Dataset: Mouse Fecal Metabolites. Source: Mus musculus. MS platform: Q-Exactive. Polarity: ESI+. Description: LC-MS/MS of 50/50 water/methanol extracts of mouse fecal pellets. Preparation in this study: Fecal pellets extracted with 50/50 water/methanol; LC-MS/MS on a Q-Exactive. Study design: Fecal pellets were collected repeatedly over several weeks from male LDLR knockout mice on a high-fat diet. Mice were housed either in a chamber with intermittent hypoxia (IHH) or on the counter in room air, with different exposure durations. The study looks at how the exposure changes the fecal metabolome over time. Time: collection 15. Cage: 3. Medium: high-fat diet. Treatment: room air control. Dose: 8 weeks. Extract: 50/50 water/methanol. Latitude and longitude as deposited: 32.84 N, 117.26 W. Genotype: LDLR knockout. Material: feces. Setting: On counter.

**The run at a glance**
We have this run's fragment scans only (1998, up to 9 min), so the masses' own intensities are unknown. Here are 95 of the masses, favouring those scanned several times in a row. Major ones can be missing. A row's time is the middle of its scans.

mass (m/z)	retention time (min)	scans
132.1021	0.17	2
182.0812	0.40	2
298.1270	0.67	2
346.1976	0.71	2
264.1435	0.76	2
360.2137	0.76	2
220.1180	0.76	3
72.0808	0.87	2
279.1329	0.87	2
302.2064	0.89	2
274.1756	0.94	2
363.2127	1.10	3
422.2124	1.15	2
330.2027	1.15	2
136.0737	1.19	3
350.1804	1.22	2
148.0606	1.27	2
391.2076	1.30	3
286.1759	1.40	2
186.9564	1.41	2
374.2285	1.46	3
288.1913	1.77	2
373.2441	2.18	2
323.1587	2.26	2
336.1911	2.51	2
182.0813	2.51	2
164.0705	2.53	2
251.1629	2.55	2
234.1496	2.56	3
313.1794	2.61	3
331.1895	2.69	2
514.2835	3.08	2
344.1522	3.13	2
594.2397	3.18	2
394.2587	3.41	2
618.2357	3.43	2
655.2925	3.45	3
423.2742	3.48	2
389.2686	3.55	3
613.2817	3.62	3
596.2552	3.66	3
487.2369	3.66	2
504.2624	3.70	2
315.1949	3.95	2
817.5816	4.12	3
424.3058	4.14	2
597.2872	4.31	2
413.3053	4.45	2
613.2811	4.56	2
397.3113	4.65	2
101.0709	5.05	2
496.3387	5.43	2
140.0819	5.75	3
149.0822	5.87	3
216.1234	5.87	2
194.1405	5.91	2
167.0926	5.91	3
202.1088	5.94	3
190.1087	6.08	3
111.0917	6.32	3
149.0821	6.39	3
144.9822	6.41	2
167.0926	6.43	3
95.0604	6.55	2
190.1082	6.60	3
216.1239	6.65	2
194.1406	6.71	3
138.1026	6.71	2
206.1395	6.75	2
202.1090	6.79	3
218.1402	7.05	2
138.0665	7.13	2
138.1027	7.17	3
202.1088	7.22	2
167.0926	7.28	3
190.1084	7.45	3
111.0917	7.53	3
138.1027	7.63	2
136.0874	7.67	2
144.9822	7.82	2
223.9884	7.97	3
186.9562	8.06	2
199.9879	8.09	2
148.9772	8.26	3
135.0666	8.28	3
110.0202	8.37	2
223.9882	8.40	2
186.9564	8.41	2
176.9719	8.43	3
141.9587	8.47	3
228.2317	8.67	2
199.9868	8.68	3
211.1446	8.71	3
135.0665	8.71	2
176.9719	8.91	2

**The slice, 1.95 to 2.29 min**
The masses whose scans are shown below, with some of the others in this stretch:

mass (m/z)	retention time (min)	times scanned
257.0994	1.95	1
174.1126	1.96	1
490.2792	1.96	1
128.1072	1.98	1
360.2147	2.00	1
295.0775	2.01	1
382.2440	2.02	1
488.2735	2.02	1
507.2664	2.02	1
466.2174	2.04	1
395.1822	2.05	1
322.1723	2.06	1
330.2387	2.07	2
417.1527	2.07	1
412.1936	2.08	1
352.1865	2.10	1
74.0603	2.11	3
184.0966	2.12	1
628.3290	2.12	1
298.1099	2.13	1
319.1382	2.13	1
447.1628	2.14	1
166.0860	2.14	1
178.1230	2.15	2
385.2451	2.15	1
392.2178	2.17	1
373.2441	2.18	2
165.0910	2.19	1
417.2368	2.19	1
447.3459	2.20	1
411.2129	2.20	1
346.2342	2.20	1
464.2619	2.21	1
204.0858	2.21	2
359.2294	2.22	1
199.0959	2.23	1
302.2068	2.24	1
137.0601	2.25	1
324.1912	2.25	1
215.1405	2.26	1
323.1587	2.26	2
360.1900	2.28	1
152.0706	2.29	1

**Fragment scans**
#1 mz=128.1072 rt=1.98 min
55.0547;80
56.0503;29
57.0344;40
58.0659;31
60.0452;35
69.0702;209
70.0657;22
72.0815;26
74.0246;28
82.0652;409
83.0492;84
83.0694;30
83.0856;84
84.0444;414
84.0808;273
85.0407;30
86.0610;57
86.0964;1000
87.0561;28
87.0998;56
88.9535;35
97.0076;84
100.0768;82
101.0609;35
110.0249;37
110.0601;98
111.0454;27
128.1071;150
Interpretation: The ion is C7H14NO+.
Peak assignments: 55.0547 C4H7+ (loss of C3H7NO); 69.0702 C5H9+ (loss of C2H5NO); 82.0652 C5H8N+ (loss of C2H6O); 83.0492 C5H7O+ (loss of C2H7N); 83.0856 C6H11+ (loss of CH3NO); 84.0444 C4H6NO+ (loss of C3H8); 84.0808 C5H10N+ (loss of C2H4O); 86.0610 C4H8NO+ (loss of C3H6); 86.0964 C5H12N+ (loss of C2H2O); 128.1071 C7H14NO+ (precursor)
Chance of each structure: 0.18 1-acetylpiperidine, CC(=O)N1CCCCC1 as [M+H]+; 0.04 3-Amino-5-methylhexanoic acid, CC(C)CC(N)CC(=O)O as [M+H-H2O]+; 0.78 something else

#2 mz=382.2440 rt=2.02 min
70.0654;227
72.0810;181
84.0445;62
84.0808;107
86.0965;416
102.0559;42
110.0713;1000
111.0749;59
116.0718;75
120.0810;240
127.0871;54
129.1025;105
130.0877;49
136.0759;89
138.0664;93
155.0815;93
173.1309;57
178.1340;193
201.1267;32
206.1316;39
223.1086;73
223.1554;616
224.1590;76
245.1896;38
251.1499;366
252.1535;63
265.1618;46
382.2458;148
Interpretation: Tentatively CCC(C)C(NC(=O)C(Cc1cnc[nH]1)NC(=O)C(N)CC(C)C)C(=O)O or a related isomer (C18H31N5O4, [M+H]+).
Peak assignments: 70.0654 C4H8N+; 72.0810 C4H10N+; 84.0445 C4H6NO+; 84.0808 C5H10N+; 86.0965 C5H12N+; 102.0559 C4H8NO2+; 110.0713 C5H8N3+; 120.0810 C8H10N+; 127.0871 C6H11N2O+; 129.1025 C6H13N2O+; 136.0759 C8H10NO+; 138.0664 C6H8N3O+; 155.0815 C7H11N2O2+; 178.1340 C10H16N3+; 223.1086 C11H15N2O3+; 223.1554 C11H19N4O+; 251.1499 C12H19N4O2+; 382.2458 C18H32N5O4+ (precursor)

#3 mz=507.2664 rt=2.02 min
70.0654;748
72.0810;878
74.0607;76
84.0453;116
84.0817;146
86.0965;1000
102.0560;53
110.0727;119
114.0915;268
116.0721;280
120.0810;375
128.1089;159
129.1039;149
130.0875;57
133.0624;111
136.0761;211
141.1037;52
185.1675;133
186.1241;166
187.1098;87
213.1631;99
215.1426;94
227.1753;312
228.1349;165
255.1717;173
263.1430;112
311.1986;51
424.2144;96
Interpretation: Best ion formula, uncertain: C21H39N4O10+. This ion alone may not settle the call.
Peak assignments: 70.0654 C4H8N+; 72.0810 C4H10N+; 74.0607 C3H8NO+; 84.0453 C4H6NO+; 84.0817 C5H10N+; 86.0965 C5H12N+; 114.0915 C6H12NO+; 120.0810 C8H10N+; 136.0761 C8H10NO+; 186.1241 C8H16N3O2+; 213.1631 C16H21+; 215.1426 C15H19O+; 227.1753 C12H23N2O2+; 228.1349 C10H18N3O3+; 255.1717 C13H23N2O3+; 263.1430 C19H19O+

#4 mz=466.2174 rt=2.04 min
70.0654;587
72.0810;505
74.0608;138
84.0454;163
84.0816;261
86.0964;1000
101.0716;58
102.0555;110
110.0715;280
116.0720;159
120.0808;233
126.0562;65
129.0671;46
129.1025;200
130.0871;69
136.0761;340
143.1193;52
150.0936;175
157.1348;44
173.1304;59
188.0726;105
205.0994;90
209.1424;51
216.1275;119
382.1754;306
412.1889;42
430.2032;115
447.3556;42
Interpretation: The ion is C20H33N3NaO8+. This ion alone may not settle the call.
Peak assignments: 70.0654 C4H8N+; 72.0810 C4H10N+; 74.0608 C3H8NO+; 84.0454 C4H6NO+; 84.0816 C5H10N+; 86.0964 C5H12N+; 101.0716 C4H9N2O+; 102.0555 C4H8NO2+; 110.0715 C5H8N3+; 120.0808 C8H10N+; 129.1025 C6H13N2O+; 130.0871 C6H12NO2+; 136.0761 C8H10NO+

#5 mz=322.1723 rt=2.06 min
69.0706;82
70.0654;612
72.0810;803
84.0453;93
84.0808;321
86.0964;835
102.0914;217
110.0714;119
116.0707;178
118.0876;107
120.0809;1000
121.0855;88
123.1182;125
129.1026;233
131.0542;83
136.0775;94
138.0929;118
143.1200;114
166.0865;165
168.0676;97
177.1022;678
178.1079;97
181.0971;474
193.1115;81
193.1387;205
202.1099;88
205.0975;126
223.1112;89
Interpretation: Fragments with one fitting formula: 129.1026 C6H13N2O+, 120.0809 C8H10N+, 116.0707 C5H10NO2+, 86.0964 C5H12N+, 84.0808 C5H10N+, 84.0453 C4H6NO+, 72.0810 C4H10N+, 70.0654 C4H8N+, 69.0706 C5H9+. Possible markers: 120.0809 (phenylalanine immonium), 86.0964 (leucine or isoleucine immonium), 84.0808 (lysine or pipecolate immonium). Formula: undetermined. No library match.

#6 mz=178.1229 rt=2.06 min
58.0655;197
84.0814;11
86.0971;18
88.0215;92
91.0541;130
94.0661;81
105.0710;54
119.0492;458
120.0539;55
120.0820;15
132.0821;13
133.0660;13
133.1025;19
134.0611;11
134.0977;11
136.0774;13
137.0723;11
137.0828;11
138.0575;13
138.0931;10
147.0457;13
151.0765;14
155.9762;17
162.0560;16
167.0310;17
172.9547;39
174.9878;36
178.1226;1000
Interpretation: The ion is C11H16NO+. A better scan would help confirm this.
Peak assignments: 58.0655 C3H8N+; 91.0541 C7H7+ (loss of C4H9NO); 94.0661 C6H8N+ (loss of C5H8O); 119.0492 C8H7O+ (loss of C3H9N); 178.1226 C11H16NO+ (precursor)

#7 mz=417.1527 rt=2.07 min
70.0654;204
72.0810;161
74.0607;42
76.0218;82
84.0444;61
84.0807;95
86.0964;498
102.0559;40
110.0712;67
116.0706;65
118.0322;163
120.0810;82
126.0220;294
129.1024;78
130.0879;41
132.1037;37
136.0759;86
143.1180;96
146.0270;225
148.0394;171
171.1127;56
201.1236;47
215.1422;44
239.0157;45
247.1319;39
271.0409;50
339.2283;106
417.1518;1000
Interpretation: Fragments with one fitting formula: 120.0810 C8H10N+, 116.0706 C5H10NO2+, 102.0559 C4H8NO2+, 86.0964 C5H12N+, 84.0807 C5H10N+, 84.0444 C4H6NO+, 74.0607 C3H8NO+, 72.0810 C4H10N+, 70.0654 C4H8N+. Possible markers: 120.0810 (phenylalanine immonium), 86.0964 (leucine or isoleucine immonium), 84.0807 (lysine or pipecolate immonium). Formula: undetermined. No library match.

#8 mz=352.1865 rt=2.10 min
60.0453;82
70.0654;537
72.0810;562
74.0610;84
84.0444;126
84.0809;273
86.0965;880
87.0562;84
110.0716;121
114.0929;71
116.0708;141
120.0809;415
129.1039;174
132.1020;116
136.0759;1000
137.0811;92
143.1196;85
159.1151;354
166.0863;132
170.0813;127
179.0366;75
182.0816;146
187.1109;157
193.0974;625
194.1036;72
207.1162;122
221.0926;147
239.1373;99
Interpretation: Tentatively Gly-Tyr-Ile, CCC(C)C(NC(=O)C(Cc1ccc(O)cc1)NC(=O)CN)C(=O)O or a related isomer (C17H25N3O5, [M+H]+).
Peak assignments: 60.0453 C2H6NO+; 70.0654 C4H8N+; 72.0810 C4H10N+; 74.0610 C3H8NO+; 84.0444 C4H6NO+; 84.0809 C5H10N+; 86.0965 C5H12N+; 87.0562 C3H7N2O+; 110.0716 C5H8N3+; 116.0708 C5H10NO2+; 120.0809 C8H10N+; 132.1020 C6H14NO2+; 136.0759 C8H10NO+; 166.0863 C9H12NO2+; 170.0813 C8H12NO3+; 182.0816 C9H12NO3+; 187.1109 C13H15O+; 193.0974 C10H13N2O2+; 207.1162 C16H15+; 221.0926 C11H13N2O3+
Chance of each structure for C17H25N3O5 [M+H]+: 0.08 Gly-Tyr-Ile, CCC(C)C(NC(=O)C(Cc1ccc(O)cc1)NC(=O)CN)C(=O)O; 0.05 Gly-Tyr-Leu, CC(C)CC(NC(=O)C(Cc1ccc(O)cc1)NC(=O)CN)C(=O)O; 0.04 Gly-Leu-Tyr, CC(C)CC(NC(=O)CN)C(=O)NC(Cc1ccc(O)cc1)C(=O)O; 0.83 something else

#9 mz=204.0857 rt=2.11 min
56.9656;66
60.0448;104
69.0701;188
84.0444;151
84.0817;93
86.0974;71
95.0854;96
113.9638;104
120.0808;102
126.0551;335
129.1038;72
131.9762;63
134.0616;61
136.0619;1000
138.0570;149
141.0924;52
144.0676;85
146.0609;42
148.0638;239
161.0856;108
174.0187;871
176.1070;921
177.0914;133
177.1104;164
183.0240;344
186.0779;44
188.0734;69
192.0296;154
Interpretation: The ion is C8H14NO5+. A better scan would help confirm this. Some main peaks are unassigned, so the spectrum may be mixed.

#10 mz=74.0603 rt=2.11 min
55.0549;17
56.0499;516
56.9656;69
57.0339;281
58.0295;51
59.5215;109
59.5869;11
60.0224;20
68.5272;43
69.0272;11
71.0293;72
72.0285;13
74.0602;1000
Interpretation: C3H8NO+; most likely C3H7NO as [M+H]+. No structure assigned.
Peak assignments: 56.0499 C3H6N+ (loss of H2O); 57.0339 C3H5O+ (loss of NH3); 58.0295 C2H4NO+ (loss of CH4); 74.0602 C3H8NO+ (precursor)
Chance of each structure for C3H7NO [M+H]+: 0.27 Aminoacetone, CC(=O)CN; 0.04 Propanamide, CCC(N)=O; 0.03 3-Aminopropanal, NCCC=O; 0.66 something else

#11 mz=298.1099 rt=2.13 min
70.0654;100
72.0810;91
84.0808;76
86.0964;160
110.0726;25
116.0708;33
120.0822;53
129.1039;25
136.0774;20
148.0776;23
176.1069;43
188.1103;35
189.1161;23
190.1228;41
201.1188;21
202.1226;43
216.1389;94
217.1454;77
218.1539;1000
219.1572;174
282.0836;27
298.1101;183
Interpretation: Mass differences fit SO3 to 218.1539. Fragments with one fitting formula: 86.0964 C5H12N+, 84.0808 C5H10N+, 72.0810 C4H10N+, 70.0654 C4H8N+. Possible markers: 86.0964 (leucine or isoleucine immonium). Tentative formulas, best first: C14H20NO4S+, score 0.43. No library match.

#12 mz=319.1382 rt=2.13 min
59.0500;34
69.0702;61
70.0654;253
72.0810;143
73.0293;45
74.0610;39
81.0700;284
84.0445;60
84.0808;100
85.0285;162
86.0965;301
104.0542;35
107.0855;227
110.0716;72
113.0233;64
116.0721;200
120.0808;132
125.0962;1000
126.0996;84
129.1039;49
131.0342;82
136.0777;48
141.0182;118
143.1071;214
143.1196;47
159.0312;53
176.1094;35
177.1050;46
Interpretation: Mass differences fit C6H8O6 to 143.1071. Fragments with one fitting formula: 143.1071 C8H15O2+, 120.0808 C8H10N+, 113.0233 C5H5O3+, 107.0855 C8H11+, 86.0965 C5H12N+, 85.0285 C4H5O2+, 84.0808 C5H10N+, 84.0445 C4H6NO+, 81.0700 C6H9+, 72.0810 C4H10N+, 70.0654 C4H8N+, 69.0702 C5H9+. Possible markers: 86.0965 (leucine or isoleucine immonium), 70.0654 (proline immonium). Formula: undetermined. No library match.

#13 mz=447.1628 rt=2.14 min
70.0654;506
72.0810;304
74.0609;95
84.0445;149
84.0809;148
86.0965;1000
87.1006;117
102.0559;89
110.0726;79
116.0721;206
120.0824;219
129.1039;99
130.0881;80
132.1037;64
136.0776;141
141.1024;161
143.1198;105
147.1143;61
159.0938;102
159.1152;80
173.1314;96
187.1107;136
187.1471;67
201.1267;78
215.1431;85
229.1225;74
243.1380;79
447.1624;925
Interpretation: Fragments with one fitting formula: 102.0559 C4H8NO2+, 86.0965 C5H12N+, 84.0809 C5H10N+, 84.0445 C4H6NO+, 74.0609 C3H8NO+, 72.0810 C4H10N+, 70.0654 C4H8N+. Possible markers: 86.0965 (leucine or isoleucine immonium), 70.0654 (proline immonium). Formula: undetermined. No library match.

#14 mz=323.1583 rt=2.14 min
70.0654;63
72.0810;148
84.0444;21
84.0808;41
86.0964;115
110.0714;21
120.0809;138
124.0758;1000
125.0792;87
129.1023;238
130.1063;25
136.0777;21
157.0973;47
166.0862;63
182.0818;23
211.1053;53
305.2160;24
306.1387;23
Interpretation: Best ion formula, uncertain: C16H23N2O5+. A better scan would help confirm this.
Peak assignments: 70.0654 C4H8N+; 72.0810 C4H10N+; 84.0808 C5H10N+; 86.0964 C5H12N+; 120.0809 C8H10N+; 124.0758 C7H10NO+; 129.1023 C6H13N2O+; 157.0973 C7H13N2O2+; 166.0862 C9H12NO2+

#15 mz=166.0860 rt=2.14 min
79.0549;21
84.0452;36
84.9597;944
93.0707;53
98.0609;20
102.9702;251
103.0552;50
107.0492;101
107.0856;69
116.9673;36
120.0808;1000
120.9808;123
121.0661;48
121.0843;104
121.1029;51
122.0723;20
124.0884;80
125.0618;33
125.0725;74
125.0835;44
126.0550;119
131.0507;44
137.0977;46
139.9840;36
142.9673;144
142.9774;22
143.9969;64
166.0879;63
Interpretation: [M+H]+ of C9H11NO2; best candidate, uncertain: Phenylalanine, NC(Cc1ccccc1)C(=O)O. Some main peaks are unassigned, so the spectrum may be mixed.

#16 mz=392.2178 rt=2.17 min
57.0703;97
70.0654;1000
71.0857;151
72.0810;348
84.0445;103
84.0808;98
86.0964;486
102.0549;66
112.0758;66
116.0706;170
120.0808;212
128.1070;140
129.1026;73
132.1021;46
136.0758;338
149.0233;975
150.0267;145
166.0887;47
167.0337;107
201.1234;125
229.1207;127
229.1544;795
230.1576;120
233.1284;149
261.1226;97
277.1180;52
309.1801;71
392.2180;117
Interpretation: Tentatively Tyr-Pro-Ile, CCC(C)C(NC(=O)C1CCCN1C(=O)C(N)Cc1ccc(O)cc1)C(=O)O or a related isomer (C20H29N3O5, [M+H]+).
Peak assignments: 57.0703 C4H9+; 70.0654 C4H8N+; 71.0857 C5H11+; 72.0810 C4H10N+; 84.0445 C4H6NO+; 84.0808 C5H10N+; 86.0964 C5H12N+; 102.0549 C4H8NO2+; 112.0758 C6H10NO+; 116.0706 C5H10NO2+; 120.0808 C8H10N+; 128.1070 C7H14NO+; 129.1026 C6H13N2O+; 132.1021 C6H14NO2+; 136.0758 C8H10NO+; 149.0233 C8H5O3+; 167.0337 C8H7O4+; 201.1234 C9H17N2O3+; 229.1207 C13H15N3O+•; 229.1544 C11H21N2O3+; 233.1284 C13H17N2O2+; 261.1226 C14H17N2O3+; 277.1180 C14H17N2O4+; 309.1801 C16H25N2O4+ (loss of C4H5NO); 392.2180 C20H30N3O5+ (precursor)

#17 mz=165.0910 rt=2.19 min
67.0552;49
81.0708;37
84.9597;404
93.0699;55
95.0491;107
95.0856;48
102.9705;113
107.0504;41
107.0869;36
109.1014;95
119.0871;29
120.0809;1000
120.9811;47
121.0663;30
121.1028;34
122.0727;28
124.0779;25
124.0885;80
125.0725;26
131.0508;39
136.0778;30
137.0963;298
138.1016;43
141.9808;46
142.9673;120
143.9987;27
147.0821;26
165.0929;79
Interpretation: Mass differences fit CO to 137.0963. Fragments with one fitting formula: 120.0809 C8H10N+, 109.1014 C8H13+, 93.0699 C7H9+. Possible markers: 120.0809 (phenylalanine immonium). Formula: undetermined. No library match.

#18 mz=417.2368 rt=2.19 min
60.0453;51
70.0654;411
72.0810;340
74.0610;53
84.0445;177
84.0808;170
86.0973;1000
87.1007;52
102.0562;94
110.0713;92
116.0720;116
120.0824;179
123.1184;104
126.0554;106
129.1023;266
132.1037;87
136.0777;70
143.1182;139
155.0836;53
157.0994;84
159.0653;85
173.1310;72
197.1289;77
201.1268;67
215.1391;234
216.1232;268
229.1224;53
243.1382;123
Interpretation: C18H33N4O7+; most likely C18H32N4O7 as [M+H]+. No structure assigned. A better scan would help confirm this.
Peak assignments: 60.0453 C2H6NO+; 70.0654 C4H8N+; 72.0810 C4H10N+; 74.0610 C3H8NO+; 84.0445 C4H6NO+; 84.0808 C5H10N+; 86.0973 C5H12N+; 110.0713 C5H8N3+; 126.0554 C6H8NO2+; 129.1023 C6H13N2O+; 143.1182 C7H15N2O+; 159.0653 C7H11O4+; 197.1289 C10H17N2O2+; 201.1268 C14H17O+; 215.1391 C10H19N2O3+; 216.1232 C10H18NO4+; 229.1224 C15H17O2+; 243.1382 C16H19O2+

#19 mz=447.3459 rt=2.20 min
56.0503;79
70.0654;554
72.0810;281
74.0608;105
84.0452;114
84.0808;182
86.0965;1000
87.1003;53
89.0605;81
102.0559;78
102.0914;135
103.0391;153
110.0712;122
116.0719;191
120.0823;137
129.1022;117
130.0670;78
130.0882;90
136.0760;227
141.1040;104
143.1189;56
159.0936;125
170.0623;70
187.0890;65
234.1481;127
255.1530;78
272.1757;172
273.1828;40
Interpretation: Fragments with one fitting formula: 143.1189 C7H15N2O+, 136.0760 C8H10NO+, 103.0391 C4H7O3+, 102.0559 C4H8NO2+, 89.0605 C4H9O2+, 86.0965 C5H12N+, 84.0808 C5H10N+, 84.0452 C4H6NO+, 74.0608 C3H8NO+, 72.0810 C4H10N+, 70.0654 C4H8N+, 56.0503 C3H6N+. Possible markers: 136.0760 (tyrosine immonium), 86.0965 (leucine or isoleucine immonium), 84.0808 (lysine or pipecolate immonium). Formula: undetermined. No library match.

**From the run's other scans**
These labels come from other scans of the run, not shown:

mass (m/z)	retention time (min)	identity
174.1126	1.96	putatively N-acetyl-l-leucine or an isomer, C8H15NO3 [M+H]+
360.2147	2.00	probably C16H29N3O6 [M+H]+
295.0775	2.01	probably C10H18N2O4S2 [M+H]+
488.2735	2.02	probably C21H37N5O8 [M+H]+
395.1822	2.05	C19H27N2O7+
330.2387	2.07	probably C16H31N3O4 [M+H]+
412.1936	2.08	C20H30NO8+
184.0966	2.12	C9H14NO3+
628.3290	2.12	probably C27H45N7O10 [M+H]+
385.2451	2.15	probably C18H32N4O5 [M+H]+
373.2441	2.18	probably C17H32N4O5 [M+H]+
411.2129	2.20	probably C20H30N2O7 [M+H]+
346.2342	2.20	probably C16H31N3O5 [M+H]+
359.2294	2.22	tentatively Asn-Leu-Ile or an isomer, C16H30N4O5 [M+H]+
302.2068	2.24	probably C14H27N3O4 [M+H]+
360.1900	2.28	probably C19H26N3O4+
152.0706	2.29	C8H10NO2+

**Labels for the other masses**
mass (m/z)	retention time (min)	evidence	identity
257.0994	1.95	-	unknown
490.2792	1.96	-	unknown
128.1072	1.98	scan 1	C7H14NO+
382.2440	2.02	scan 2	tentatively CCC(C)C(NC(=O)C(Cc1cnc[nH]1)NC(=O)C(N)CC(C)C)C(=O)O or an isomer, C18H31N5O4 [M+H]+
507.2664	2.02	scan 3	tentatively C21H39N4O10+
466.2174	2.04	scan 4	probably C20H33N3NaO8+
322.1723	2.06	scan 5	unknown
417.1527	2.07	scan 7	unknown
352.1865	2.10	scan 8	tentatively Gly-Tyr-Ile or an isomer, C17H25N3O5 [M+H]+
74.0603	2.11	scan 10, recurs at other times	probably C3H7NO [M+H]+ (perhaps background, or a peak's tail)
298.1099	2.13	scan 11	unknown
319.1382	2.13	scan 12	unknown
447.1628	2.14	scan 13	unknown
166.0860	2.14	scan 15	tentatively Phenylalanine, C9H11NO2 [M+H]+ (the spectrum may be mixed)
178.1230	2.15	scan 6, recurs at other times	probably C11H16NO+ (perhaps background, or a peak's tail)
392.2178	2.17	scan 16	tentatively Tyr-Pro-Ile or an isomer, C20H29N3O5 [M+H]+
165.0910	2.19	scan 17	unknown
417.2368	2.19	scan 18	probably C18H32N4O7 [M+H]+
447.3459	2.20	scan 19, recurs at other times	unknown (perhaps background, or a peak's tail)
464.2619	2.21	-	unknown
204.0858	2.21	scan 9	probably C8H14NO5+ (the spectrum may be mixed)
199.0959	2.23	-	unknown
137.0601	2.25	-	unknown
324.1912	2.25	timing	probably [M+Na]+ of the molecule that gives 302.2068 (C14H27N3O4)
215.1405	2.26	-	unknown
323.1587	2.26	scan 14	tentatively C16H23N2O5+

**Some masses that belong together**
- At 2.24 min, 2 masses probably come from one molecule, C14H27N3O4: 302.2068 [M+H]+ and 324.1912 [M+Na]+.